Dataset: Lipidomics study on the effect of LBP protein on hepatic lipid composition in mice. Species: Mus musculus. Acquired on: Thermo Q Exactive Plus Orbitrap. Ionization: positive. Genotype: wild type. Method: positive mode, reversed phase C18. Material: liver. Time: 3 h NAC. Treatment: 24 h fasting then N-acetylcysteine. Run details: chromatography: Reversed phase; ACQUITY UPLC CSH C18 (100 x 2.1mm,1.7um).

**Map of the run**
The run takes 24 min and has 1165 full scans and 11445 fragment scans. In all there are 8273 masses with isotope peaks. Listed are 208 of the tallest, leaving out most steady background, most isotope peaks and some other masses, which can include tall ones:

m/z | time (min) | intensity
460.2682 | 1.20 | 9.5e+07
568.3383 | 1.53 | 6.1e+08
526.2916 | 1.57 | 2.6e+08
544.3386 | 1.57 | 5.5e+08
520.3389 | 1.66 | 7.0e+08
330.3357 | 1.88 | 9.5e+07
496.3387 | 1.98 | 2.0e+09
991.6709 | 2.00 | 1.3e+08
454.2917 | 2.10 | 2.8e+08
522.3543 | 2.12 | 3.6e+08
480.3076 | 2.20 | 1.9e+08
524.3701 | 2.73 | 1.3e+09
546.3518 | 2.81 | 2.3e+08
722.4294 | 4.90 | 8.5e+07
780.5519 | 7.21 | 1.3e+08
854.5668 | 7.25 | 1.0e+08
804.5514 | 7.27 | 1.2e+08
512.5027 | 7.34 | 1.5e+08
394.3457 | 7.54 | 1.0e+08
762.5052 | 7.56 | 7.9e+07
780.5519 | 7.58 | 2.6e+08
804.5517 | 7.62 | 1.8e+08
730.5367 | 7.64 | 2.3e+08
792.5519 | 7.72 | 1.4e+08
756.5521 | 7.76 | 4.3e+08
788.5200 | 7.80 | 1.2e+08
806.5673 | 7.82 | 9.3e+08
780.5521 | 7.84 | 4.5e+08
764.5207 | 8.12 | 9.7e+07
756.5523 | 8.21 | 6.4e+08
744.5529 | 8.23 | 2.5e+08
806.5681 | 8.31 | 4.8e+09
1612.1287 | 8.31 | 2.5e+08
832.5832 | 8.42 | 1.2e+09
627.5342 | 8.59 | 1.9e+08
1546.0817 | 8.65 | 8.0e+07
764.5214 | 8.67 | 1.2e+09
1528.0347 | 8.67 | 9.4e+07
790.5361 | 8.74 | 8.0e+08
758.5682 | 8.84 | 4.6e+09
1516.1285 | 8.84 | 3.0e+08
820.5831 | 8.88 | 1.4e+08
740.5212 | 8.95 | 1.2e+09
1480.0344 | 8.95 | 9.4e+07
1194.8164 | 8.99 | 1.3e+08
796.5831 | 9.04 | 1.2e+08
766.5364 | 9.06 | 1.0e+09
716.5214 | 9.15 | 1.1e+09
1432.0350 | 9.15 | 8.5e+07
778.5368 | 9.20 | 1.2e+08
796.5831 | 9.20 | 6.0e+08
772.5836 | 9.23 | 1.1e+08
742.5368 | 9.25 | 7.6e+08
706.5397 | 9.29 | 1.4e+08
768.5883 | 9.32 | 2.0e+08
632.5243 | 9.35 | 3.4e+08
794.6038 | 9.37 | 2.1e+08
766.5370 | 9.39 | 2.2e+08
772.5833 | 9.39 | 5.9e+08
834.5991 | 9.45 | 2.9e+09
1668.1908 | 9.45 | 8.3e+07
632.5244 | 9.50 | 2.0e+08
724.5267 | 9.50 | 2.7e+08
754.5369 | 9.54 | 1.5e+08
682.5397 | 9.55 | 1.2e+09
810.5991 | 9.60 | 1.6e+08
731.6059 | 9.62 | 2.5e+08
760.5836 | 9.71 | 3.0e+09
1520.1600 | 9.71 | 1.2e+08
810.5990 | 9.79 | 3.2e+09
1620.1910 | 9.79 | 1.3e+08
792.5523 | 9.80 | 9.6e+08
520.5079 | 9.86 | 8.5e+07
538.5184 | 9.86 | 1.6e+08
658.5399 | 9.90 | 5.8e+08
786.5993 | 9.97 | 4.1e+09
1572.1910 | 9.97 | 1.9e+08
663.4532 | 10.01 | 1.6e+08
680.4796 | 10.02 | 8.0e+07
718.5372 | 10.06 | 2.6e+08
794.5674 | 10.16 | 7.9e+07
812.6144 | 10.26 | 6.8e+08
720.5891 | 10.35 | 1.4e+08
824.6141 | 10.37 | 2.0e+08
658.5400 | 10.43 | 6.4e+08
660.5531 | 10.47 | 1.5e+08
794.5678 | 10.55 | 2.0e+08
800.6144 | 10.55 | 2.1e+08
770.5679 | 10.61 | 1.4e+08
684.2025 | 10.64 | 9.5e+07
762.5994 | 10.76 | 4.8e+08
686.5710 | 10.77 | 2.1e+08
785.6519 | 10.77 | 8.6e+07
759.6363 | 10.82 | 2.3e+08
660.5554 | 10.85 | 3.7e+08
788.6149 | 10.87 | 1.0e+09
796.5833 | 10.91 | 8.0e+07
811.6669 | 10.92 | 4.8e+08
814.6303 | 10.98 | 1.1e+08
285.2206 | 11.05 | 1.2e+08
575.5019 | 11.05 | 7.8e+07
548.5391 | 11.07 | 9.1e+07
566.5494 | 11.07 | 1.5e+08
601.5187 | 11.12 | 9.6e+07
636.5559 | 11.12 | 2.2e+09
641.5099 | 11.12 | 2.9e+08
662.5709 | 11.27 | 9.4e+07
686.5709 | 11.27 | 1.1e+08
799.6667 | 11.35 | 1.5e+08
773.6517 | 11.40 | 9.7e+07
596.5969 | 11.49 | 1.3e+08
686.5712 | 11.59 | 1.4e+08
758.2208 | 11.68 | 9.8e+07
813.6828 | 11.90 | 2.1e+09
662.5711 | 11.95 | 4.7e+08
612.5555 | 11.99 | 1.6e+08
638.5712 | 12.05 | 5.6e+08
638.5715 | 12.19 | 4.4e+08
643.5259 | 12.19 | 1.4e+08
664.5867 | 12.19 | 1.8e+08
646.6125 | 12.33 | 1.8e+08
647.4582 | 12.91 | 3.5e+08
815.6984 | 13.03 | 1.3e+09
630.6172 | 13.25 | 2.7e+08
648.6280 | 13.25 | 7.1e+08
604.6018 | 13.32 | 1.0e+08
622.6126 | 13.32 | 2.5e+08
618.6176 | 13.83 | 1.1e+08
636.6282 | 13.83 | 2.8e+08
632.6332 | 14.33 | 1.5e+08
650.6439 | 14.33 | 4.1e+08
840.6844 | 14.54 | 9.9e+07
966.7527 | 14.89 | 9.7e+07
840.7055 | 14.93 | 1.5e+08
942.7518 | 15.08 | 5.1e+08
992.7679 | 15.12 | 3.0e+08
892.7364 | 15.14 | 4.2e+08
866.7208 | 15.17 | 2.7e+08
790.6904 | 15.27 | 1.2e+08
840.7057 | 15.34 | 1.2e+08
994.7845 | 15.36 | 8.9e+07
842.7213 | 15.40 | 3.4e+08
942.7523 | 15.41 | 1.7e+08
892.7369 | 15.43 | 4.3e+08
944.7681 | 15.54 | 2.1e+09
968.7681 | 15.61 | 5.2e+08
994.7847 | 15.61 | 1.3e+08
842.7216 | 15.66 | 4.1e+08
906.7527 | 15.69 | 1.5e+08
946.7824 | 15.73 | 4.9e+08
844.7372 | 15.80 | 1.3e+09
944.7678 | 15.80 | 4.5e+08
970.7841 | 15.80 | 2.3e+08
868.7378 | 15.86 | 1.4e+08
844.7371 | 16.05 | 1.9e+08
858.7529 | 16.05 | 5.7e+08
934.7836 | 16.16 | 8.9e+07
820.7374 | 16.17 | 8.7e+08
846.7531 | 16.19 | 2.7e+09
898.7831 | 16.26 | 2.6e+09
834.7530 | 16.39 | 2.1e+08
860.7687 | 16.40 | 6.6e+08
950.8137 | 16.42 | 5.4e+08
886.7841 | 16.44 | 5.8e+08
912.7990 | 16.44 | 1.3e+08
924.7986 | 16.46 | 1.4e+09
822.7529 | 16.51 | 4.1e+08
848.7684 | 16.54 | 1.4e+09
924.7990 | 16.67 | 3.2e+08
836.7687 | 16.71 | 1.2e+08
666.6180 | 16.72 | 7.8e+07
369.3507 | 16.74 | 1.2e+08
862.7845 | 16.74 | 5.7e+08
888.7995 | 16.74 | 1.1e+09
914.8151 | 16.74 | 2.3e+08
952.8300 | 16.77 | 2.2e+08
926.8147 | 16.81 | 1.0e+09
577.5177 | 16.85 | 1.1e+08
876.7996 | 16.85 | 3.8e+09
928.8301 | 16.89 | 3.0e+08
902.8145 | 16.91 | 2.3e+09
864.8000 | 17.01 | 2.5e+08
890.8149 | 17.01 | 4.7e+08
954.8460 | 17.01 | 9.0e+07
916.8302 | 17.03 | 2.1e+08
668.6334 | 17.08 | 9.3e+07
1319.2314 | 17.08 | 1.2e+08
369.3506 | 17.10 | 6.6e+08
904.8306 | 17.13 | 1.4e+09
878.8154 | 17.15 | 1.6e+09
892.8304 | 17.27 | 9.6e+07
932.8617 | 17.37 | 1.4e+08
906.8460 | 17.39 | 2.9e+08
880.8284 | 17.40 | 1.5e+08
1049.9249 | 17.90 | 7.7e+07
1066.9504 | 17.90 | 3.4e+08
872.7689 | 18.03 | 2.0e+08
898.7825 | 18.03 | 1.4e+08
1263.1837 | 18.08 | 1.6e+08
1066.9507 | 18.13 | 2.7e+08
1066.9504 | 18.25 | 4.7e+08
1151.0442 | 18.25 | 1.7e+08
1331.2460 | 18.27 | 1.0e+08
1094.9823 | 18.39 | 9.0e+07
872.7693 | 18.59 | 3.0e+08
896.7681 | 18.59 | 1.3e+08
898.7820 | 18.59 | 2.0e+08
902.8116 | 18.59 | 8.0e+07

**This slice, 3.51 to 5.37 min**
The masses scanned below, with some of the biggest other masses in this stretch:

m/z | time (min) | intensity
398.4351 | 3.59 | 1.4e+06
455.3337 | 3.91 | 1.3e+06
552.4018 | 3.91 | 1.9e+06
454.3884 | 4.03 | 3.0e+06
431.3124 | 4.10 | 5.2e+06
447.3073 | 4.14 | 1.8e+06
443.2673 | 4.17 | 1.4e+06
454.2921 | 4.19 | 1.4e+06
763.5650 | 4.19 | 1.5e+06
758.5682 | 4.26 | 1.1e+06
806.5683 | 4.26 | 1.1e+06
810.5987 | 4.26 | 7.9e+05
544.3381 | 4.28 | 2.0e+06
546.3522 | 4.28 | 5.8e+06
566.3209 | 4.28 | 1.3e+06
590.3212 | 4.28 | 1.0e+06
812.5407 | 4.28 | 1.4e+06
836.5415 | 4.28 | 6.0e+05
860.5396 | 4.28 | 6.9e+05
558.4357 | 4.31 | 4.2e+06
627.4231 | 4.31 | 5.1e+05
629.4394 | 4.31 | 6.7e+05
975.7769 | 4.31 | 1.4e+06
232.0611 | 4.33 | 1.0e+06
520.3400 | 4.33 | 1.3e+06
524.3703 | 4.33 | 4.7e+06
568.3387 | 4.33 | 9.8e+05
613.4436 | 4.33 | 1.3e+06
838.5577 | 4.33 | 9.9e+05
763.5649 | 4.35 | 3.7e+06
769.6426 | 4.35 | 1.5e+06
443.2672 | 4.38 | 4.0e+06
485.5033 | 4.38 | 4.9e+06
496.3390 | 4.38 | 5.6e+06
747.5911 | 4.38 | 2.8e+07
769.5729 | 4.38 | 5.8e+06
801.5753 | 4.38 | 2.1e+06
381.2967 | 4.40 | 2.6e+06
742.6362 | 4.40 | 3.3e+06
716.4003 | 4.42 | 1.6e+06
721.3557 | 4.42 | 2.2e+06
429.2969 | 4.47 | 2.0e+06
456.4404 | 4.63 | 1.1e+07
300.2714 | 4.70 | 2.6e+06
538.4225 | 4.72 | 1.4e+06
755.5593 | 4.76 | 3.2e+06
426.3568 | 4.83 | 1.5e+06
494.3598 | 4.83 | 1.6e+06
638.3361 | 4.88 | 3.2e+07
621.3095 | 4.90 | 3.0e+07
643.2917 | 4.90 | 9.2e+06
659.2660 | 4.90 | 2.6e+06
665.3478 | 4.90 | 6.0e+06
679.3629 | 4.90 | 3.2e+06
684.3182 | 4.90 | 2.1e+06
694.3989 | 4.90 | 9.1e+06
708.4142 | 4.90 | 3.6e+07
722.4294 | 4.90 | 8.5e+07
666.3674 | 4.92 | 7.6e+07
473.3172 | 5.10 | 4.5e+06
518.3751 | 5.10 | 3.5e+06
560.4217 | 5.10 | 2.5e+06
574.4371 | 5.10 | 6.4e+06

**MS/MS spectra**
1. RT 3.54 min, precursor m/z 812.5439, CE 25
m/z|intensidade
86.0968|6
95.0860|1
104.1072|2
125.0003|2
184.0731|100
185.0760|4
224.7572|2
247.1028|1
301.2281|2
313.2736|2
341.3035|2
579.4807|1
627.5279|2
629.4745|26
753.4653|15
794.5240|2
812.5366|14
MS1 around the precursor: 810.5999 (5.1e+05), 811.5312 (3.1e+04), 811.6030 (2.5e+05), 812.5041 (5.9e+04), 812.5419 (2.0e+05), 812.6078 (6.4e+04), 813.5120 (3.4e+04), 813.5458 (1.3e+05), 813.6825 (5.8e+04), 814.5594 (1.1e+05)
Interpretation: C44H79NO10P+; most likely C44H78NO10P as [M+H]+. No structure assigned. Confidence 0.73. Class: Glycerophospholipids. A better scan would help confirm this.
Peaks: m/z 812.5366 C44H79NO10P+ precursor; m/z 629.4745 C32H70O9P+ (loss of C12H9NO); m/z 184.0731 C5H15NO4P+; m/z 86.0968 C5H12N+

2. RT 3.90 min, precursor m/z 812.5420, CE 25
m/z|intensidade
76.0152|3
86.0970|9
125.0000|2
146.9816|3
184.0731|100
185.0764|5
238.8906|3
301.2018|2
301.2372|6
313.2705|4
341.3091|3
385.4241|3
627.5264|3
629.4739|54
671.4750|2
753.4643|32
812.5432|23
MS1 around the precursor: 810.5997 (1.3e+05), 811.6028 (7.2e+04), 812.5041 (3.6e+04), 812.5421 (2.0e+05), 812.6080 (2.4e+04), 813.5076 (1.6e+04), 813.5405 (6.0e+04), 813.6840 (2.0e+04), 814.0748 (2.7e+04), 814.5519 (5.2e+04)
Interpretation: Tentatively CCCCCC=CCC1OC1CCCCCCCC(=O)OC(COC(=O)CCCCCCCCc1oc(CCC)c(C)c1C)COP(=O)([O-])OCC[N+](C)(C)C or a related isomer (C44H78NO10P, [M+H]+). Confidence 0.50. Class: Glycerophospholipids.
Peaks: m/z 812.5432 C44H79NO10P+ precursor; m/z 301.2372 C17H33O4+; m/z 184.0731 C5H15NO4P+; m/z 86.0970 C5H12N+

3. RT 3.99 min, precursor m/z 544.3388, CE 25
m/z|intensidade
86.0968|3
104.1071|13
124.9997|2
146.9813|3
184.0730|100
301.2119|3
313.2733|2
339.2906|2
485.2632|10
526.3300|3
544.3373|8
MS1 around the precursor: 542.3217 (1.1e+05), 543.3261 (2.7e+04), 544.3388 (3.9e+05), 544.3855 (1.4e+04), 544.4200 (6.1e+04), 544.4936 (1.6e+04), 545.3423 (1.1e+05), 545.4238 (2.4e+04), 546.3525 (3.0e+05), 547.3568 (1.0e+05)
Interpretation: Likely the lipid LPC 20:4 (C28H50NO7P, [M+H]+). Confidence 0.90.
Peaks: m/z 544.3373 C28H51NO7P+ precursor; m/z 184.0730 C5H15NO4P+; m/z 104.1071 C5H14NO+

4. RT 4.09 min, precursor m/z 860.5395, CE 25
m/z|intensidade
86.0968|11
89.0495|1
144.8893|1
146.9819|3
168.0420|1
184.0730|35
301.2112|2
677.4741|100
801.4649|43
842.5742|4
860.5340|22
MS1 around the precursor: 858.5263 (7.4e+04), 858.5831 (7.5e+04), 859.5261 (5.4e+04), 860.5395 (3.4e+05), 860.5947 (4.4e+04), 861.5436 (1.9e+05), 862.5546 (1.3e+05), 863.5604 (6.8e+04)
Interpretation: Likely the lipid PC 38:6;O2 (C46H80NO10P, [M+Na]+). Confidence 0.74.
Peaks: m/z 860.5340 C46H80NNaO10P+ precursor; m/z 86.0968 C5H12N+

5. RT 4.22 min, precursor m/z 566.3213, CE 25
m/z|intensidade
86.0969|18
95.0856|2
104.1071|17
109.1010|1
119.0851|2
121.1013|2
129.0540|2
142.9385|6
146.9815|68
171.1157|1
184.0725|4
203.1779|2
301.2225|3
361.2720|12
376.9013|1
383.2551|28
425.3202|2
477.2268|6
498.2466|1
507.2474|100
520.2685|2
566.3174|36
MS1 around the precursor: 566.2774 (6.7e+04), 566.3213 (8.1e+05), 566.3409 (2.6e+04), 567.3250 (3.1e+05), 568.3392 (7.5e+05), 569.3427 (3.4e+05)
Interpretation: This mass peaks at the same time as that of scan 3, and the two masses fit one molecule, C28H50NO7P, as [M+H]+ there and [M+Na]+ here. Likely the lipid LPC 20:4 (C28H50NO7P, [M+Na]+). Confidence 0.85.
Peaks: m/z 566.3174 C28H50NNaO7P+ precursor; m/z 507.2474 C25H41NaO7P+ (loss of C3H9N); m/z 361.2720 C21H38NaO3+; m/z 146.9815 C2H5NaO4P+; m/z 104.1071 C5H14NO+; m/z 86.0969 C5H12N+

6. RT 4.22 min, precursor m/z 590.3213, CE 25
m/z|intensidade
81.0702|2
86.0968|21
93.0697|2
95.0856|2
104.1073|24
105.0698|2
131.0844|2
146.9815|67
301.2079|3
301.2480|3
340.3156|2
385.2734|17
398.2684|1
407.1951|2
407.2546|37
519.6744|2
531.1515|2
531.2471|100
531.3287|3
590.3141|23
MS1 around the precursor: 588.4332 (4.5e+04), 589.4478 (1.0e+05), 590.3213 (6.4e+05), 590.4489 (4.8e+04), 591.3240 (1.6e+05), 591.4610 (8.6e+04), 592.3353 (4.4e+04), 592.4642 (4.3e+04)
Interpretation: A weak lead: LPC 22:6, C30H50NO7P, [M+Na]+. Confidence 0.62.
Peaks: m/z 531.2471 C27H41NaO7P+ (loss of C3H9N); m/z 407.2546 C18H41NaO6P+ (loss of C12H9NO); m/z 146.9815 C2H5NaO4P+; m/z 104.1073 C5H14NO+; m/z 86.0968 C5H12N+

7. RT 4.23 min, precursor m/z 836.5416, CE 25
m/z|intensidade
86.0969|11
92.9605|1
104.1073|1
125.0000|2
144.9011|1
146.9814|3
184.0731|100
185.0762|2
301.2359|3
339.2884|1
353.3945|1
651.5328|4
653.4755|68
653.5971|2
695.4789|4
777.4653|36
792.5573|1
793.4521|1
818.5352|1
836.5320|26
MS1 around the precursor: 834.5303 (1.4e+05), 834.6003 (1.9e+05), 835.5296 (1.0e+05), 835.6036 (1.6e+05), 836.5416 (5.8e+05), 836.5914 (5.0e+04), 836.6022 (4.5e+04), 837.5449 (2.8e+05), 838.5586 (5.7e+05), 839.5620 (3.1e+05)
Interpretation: Tentatively CCCc1oc(CCCCCCCCC(=O)OCC(COP(=O)([O-])OCC[N+](C)(C)C)OC(=O)CCCC=CCC=CCC=CCC=CCCCCCO)c(C)c1C or a related isomer (C46H78NO10P, [M+H]+). Confidence 0.51. Class: Glycerophospholipids.
Peaks: m/z 695.4789 C43H68O5P+; m/z 653.4755 C34H70O9P+ (loss of C12H9NO); m/z 184.0731 C5H15NO4P+; m/z 86.0969 C5H12N+

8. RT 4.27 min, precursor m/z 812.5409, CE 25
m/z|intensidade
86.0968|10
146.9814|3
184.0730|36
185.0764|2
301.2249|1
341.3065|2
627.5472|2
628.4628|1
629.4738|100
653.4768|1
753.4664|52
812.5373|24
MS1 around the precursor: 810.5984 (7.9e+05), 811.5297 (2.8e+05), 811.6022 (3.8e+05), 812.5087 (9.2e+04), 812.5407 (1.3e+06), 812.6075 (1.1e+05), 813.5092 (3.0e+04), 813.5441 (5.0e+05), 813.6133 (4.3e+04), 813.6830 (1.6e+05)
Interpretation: Likely the lipid PC 34:2;O2 (C42H80NO10P, [M+Na]+). Another ion of the same compound would help confirm this. Confidence 0.87.
Peaks: m/z 812.5373 C42H80NNaO10P+ precursor; m/z 753.4664 C39H71NaO10P+ (loss of C3H9N); m/z 86.0968 C5H12N+

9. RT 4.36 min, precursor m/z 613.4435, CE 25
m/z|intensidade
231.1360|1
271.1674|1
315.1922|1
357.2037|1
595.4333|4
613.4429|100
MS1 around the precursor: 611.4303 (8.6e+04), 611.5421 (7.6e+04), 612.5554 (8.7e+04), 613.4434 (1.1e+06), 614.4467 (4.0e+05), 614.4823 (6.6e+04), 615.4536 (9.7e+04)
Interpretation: Ion formula probably C36H62NaO6+. Confidence 0.84.
Peaks: m/z 613.4429 C36H62NaO6+ precursor; m/z 595.4333 C36H60NaO5+ (loss of H2O); m/z 357.2037 C20H30NaO4+; m/z 271.1674 C16H24NaO2+; m/z 231.1360 C13H20NaO2+

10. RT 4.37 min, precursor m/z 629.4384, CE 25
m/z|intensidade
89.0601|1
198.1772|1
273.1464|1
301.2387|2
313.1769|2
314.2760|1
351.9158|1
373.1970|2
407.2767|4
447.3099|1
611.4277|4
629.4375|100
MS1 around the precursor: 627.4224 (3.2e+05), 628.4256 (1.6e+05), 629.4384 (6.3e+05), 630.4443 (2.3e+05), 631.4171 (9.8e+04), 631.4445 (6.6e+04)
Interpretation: By mass alone: 89.0601 C4H9O2+. Often a marker: 89.0601 (polyethylene glycol unit); isomers are possible. Formula candidates: C33H61N2O9+, score 0.37.

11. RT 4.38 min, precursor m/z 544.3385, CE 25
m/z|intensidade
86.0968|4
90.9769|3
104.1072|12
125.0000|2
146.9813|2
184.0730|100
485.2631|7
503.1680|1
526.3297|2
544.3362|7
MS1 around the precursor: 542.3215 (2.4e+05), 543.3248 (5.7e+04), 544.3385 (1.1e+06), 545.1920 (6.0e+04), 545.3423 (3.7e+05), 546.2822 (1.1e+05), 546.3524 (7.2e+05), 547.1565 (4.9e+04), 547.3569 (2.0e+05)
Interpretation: Fragments are those of a lysophosphatidylcholine. Mass fits LPC 20:4, C28H50NO7P, as [M+H]+.
Peaks: m/z 544.3362 C28H51NO7P+ precursor; m/z 184.0730 C5H15NO4P+; m/z 104.1072 C5H14NO+; m/z 86.0968 C5H12N+

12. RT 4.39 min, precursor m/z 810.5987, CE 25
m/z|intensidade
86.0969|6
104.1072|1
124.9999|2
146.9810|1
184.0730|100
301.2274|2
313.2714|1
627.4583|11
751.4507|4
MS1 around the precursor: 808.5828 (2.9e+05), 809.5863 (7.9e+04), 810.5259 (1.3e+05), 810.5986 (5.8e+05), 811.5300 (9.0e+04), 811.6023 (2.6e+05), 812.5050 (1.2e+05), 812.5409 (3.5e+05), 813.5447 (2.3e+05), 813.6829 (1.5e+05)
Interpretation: [M+H]+ of PC 38:4, C46H84NO8P (rule-based lipid annotation).
Peaks: m/z 184.0730 C5H15NO4P+; m/z 86.0969 C5H12N+

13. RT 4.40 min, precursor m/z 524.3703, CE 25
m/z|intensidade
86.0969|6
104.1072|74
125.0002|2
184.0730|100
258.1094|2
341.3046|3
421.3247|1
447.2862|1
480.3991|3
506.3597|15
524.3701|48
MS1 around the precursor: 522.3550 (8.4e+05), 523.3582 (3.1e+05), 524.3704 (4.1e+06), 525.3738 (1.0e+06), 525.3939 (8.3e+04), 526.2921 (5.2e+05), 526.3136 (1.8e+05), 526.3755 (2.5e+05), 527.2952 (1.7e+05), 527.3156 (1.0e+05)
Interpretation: Level 3: LPC 18:0 | C26H54NO7P | [M+H]+.
Peaks: m/z 524.3701 C26H55NO7P+ precursor; m/z 506.3597 C26H53NO6P+ (loss of H2O); m/z 184.0730 C5H15NO4P+; m/z 104.1072 C5H14NO+; m/z 86.0969 C5H12N+

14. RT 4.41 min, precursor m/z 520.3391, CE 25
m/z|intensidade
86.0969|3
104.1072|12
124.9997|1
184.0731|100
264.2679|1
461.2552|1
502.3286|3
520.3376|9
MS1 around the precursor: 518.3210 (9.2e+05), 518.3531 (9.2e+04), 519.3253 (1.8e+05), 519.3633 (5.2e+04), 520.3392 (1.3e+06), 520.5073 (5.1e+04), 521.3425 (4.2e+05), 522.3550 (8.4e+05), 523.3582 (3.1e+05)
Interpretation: LPC 18:2, C26H50NO7P, [M+H]+; lysophosphatidylcholine by its class-specific fragments.
Peaks: m/z 520.3376 C26H51NO7P+ precursor; m/z 184.0731 C5H15NO4P+; m/z 104.1072 C5H14NO+

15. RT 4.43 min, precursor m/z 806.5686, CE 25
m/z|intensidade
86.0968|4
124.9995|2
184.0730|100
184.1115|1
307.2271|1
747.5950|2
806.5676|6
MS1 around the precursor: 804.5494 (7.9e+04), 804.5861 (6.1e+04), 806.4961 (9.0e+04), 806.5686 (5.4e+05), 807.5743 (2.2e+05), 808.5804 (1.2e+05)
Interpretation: Level 3: PC 38:6 | C46H80NO8P | [M+H]+.
Peaks: m/z 806.5676 C46H81NO8P+ precursor; m/z 184.0730 C5H15NO4P+; m/z 86.0968 C5H12N+

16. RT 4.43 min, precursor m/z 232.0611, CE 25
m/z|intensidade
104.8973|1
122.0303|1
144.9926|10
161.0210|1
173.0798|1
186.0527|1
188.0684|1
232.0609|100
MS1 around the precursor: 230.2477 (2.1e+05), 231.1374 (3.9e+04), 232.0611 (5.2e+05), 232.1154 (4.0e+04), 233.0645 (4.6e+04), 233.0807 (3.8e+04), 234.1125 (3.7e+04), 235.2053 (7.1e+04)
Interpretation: [M+Na]+ of C7H15NO4S: 3[N-Morpholino]propane sulfonic acid, O=S(=O)(O)CCCN1CCOCC1, or an isomer much like it. Confidence 0.92.
Structure candidates for C7H15NO4S [M+Na]+, most likely first: 3[N-Morpholino]propane sulfonic acid, O=S(=O)(O)CCCN1CCOCC1, p=47%; not listed, p=53%
Peaks: m/z 232.0609 C7H15NNaO4S+ precursor; m/z 173.0798 C6H14NaO4+ (loss of CHNS); m/z 144.9926 C3H6NaO3S+ (loss of C4H9NO)

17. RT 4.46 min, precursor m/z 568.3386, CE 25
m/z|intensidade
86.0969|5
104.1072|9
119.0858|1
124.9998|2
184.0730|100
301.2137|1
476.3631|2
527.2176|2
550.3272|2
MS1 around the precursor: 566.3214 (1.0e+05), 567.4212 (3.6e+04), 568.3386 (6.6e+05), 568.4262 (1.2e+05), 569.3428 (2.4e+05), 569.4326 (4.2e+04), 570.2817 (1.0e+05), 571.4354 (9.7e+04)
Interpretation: This mass peaks at the same time as that of scan 6, and the two masses fit one molecule, C30H50NO7P, as [M+Na]+ there and [M+H]+ here. Fragments are those of a lysophosphatidylcholine. Mass fits LPC 22:6, C30H50NO7P, as [M+H]+.
Peaks: m/z 184.0730 C5H15NO4P+; m/z 104.1072 C5H14NO+; m/z 86.0969 C5H12N+

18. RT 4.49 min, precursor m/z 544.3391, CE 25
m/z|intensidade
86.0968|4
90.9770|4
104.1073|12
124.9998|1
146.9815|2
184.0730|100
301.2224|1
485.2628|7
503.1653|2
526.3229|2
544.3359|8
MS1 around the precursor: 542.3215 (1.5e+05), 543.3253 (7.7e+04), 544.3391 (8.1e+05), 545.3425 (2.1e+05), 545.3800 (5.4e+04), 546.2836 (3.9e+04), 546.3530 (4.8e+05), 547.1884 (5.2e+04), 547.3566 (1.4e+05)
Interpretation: Level 3: LPC 20:4 | C28H50NO7P | [M+H]+.
Peaks: m/z 544.3359 C28H51NO7P+ precursor; m/z 184.0730 C5H15NO4P+; m/z 104.1073 C5H14NO+; m/z 86.0968 C5H12N+

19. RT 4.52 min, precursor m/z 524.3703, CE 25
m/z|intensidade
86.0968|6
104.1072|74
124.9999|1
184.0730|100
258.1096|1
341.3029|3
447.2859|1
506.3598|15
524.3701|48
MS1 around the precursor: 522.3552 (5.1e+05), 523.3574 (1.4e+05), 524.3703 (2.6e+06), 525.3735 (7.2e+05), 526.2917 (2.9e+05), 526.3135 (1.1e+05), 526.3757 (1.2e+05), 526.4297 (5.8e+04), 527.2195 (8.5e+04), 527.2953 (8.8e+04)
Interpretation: lysophosphatidylcholine; LPC 18:0; C26H54NO7P; [M+H]+.
Peaks: m/z 524.3701 C26H55NO7P+ precursor; m/z 506.3598 C26H53NO6P+ (loss of H2O); m/z 184.0730 C5H15NO4P+; m/z 104.1072 C5H14NO+; m/z 86.0968 C5H12N+

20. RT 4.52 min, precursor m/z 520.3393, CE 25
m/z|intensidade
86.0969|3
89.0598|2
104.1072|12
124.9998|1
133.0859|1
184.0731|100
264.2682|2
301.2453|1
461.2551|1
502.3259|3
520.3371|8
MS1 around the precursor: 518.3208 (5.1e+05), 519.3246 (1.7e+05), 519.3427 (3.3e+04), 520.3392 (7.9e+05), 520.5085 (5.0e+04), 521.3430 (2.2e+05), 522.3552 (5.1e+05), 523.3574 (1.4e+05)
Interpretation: Fragments are those of a lysophosphatidylcholine. Mass fits LPC 18:2, C26H50NO7P, as [M+H]+.
Peaks: m/z 520.3371 C26H51NO7P+ precursor; m/z 184.0731 C5H15NO4P+; m/z 104.1072 C5H14NO+

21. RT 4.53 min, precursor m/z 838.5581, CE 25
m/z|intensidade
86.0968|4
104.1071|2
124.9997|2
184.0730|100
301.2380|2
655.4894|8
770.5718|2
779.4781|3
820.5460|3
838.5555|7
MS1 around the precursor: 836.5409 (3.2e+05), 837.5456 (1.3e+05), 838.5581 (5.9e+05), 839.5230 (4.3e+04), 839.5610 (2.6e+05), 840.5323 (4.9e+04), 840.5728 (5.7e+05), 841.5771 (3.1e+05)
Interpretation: This mass peaks at the same time as that of scan 4, and together they fit one molecule, C46H80NO10P, as [M+Na]+ there and [M+H]+ here. That would make the ion C46H81NO10P+.
Peaks: m/z 838.5555 C46H81NO10P+ precursor; m/z 184.0730 C5H15NO4P+; m/z 86.0968 C5H12N+

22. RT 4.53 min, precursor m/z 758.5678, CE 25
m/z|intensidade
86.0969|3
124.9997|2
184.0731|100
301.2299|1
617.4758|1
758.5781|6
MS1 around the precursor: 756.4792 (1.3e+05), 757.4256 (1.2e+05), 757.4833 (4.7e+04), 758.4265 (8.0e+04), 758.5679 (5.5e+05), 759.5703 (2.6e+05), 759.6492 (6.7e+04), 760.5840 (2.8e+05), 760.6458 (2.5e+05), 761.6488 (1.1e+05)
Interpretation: Level 3: PC 34:2 | C42H80NO8P | [M+H]+.
Peaks: m/z 758.5781 C42H81NO8P+ precursor; m/z 184.0731 C5H15NO4P+

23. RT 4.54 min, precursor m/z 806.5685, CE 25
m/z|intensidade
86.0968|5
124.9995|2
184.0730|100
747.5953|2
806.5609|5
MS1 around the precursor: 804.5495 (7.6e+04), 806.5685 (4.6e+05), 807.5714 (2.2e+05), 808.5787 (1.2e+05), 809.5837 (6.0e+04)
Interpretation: [M+H]+ of PC 38:6, C46H80NO8P. Confidence 0.96.
Peaks: m/z 184.0730 C5H15NO4P+; m/z 86.0968 C5H12N+

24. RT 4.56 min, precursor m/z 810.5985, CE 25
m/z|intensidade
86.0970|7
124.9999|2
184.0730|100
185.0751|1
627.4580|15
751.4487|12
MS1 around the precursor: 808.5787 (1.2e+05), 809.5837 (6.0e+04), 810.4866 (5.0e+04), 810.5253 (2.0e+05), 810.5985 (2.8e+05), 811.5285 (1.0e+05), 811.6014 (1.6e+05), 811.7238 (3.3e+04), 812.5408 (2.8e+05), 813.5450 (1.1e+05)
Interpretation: Fragments are those of a phosphatidylcholine. Mass fits PC 38:4, C46H84NO8P, as [M+H]+.
Peaks: m/z 184.0730 C5H15NO4P+; m/z 86.0970 C5H12N+

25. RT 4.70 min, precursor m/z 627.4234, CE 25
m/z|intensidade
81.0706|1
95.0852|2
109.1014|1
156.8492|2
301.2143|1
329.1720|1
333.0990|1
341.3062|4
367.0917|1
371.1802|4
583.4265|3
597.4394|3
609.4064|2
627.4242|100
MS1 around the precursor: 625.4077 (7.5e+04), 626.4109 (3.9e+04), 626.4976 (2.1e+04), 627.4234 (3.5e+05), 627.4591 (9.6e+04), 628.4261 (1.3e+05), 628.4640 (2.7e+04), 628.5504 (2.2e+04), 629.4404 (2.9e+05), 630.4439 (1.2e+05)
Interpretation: By mass alone: 109.1014 C8H13+, 95.0852 C7H11+, 81.0706 C6H9+.

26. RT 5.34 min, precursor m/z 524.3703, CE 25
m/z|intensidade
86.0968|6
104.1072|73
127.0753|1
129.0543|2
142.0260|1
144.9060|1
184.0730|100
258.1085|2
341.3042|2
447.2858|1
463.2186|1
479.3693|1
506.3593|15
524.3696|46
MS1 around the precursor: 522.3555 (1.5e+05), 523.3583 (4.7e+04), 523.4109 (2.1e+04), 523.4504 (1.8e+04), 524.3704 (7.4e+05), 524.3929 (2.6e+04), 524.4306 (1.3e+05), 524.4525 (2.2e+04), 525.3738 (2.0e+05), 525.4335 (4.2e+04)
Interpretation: lysophosphatidylcholine; LPC 18:0; C26H54NO7P; [M+H]+.
Peaks: m/z 524.3696 C26H55NO7P+ precursor; m/z 506.3593 C26H53NO6P+ (loss of H2O); m/z 184.0730 C5H15NO4P+; m/z 104.1072 C5H14NO+; m/z 86.0968 C5H12N+

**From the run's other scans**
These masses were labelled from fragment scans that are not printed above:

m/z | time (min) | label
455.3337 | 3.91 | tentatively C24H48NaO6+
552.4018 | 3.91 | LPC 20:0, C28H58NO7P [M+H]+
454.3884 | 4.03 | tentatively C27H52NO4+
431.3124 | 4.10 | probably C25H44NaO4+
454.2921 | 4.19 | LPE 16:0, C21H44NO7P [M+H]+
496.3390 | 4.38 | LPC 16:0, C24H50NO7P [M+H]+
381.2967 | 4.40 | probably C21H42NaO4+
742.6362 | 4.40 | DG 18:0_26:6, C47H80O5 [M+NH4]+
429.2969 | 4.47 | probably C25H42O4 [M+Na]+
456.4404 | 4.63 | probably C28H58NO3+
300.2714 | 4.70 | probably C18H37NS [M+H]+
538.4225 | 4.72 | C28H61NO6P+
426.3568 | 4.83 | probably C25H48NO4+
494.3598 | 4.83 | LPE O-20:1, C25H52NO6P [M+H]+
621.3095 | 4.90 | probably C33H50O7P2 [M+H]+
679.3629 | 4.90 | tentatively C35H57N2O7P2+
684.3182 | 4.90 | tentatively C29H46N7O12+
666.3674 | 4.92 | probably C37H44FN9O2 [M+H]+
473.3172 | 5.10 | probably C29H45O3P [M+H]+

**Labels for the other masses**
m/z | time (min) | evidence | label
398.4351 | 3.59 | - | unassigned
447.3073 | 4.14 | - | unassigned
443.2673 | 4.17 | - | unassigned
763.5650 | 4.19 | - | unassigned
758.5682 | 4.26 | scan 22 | PC 34:2, C42H80NO8P [M+H]+
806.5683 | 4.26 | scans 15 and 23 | PC 38:6, C46H80NO8P [M+H]+
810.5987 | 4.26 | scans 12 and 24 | PC 38:4, C46H84NO8P [M+H]+
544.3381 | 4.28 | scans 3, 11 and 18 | likely LPC 20:4, C28H50NO7P [M+H]+
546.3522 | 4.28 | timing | probably [M+Na]+ of the molecule that gives 524.3703 (LPC 18:0)
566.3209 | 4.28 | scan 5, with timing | probably [M+Na]+ of the molecule that gives 544.3381 (likely LPC 20:4)
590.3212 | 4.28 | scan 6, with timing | probably [M+Na]+ of the molecule that gives 568.3387 (LPC 22:6)
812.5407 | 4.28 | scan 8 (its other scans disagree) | likely PC 34:2;O2, C42H80NO10P [M+Na]+
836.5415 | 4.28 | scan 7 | tentatively CCCc1oc(CCCCCCCCC(=O)OCC(COP(=O)([O-])OCC[N+](C)(C)C)OC(=O)CCCC=CCC=CCC=CCC=CCCCCCO)c(C)c1C or an isomer, C46H78NO10P [M+H]+
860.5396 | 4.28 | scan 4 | likely PC 38:6;O2, C46H80NO10P [M+Na]+
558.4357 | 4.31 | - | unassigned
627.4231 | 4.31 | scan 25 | unassigned
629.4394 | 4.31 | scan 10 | unassigned
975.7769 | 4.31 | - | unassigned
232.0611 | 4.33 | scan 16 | 3[N-Morpholino]propane sulfonic acid or an isomer, C7H15NO4S [M+Na]+, usually a lab contaminant
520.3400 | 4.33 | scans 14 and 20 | LPC 18:2, C26H50NO7P [M+H]+
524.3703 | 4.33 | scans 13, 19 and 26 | LPC 18:0, C26H54NO7P [M+H]+
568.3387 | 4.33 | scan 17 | LPC 22:6, C30H50NO7P [M+H]+
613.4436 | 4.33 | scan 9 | tentatively C36H62NaO6+
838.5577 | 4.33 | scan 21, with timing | probably [M+H]+ of the molecule that gives 860.5396 (likely PC 38:6;O2)
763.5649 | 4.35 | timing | probably [M+K]+ of the molecule that gives 742.6362 (DG 18:0_26:6)
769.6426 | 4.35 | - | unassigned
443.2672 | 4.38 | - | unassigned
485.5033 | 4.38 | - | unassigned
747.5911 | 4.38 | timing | probably [M+Na]+ of the molecule that gives 742.6362 (DG 18:0_26:6)
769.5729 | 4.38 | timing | probably [M+2Na-H]+ of the molecule that gives 742.6362 (DG 18:0_26:6)
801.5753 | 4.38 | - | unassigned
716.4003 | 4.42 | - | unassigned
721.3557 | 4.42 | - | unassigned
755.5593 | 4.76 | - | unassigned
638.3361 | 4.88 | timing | probably [M+NH4]+ of the molecule that gives 621.3095 (C33H50O7P2)
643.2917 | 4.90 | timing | probably [M+Na]+ of the molecule that gives 621.3095 (C33H50O7P2)
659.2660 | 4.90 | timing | probably [M+K]+ of the molecule that gives 621.3095 (C33H50O7P2)
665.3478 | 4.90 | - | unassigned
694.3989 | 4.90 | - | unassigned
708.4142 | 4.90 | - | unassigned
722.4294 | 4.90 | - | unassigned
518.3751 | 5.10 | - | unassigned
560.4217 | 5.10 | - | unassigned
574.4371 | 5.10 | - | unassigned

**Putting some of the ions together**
- At 4.28 min, 2 masses probably come from one molecule, likely LPC 20:4 (C28H50NO7P): 544.3381 [M+H]+ and 566.3209 [M+Na]+.
- At 4.28 min, 2 masses probably come from one molecule, likely PC 38:6;O2 (C46H80NO10P): 860.5396 [M+Na]+ and 838.5577 [M+H]+.
- At 4.33 min, 2 masses probably come from one molecule, LPC 18:0 (C26H54NO7P): 524.3703 [M+H]+ and 546.3522 [M+Na]+.
- At 4.33 min, 2 masses probably come from one molecule, LPC 22:6 (C30H50NO7P): 568.3387 [M+H]+ and 590.3212 [M+Na]+.
- At 4.40 min, 4 masses probably come from one molecule, DG 18:0_26:6 (C47H80O5): 742.6362 [M+NH4]+, 747.5911 [M+Na]+, 763.5649 [M+K]+ and 769.5729 [M+2Na-H]+.
- At 4.90 min, 4 masses probably come from one molecule, C33H50O7P2: 621.3095 [M+H]+, 643.2917 [M+Na]+, 638.3361 [M+NH4]+ and 659.2660 [M+K]+.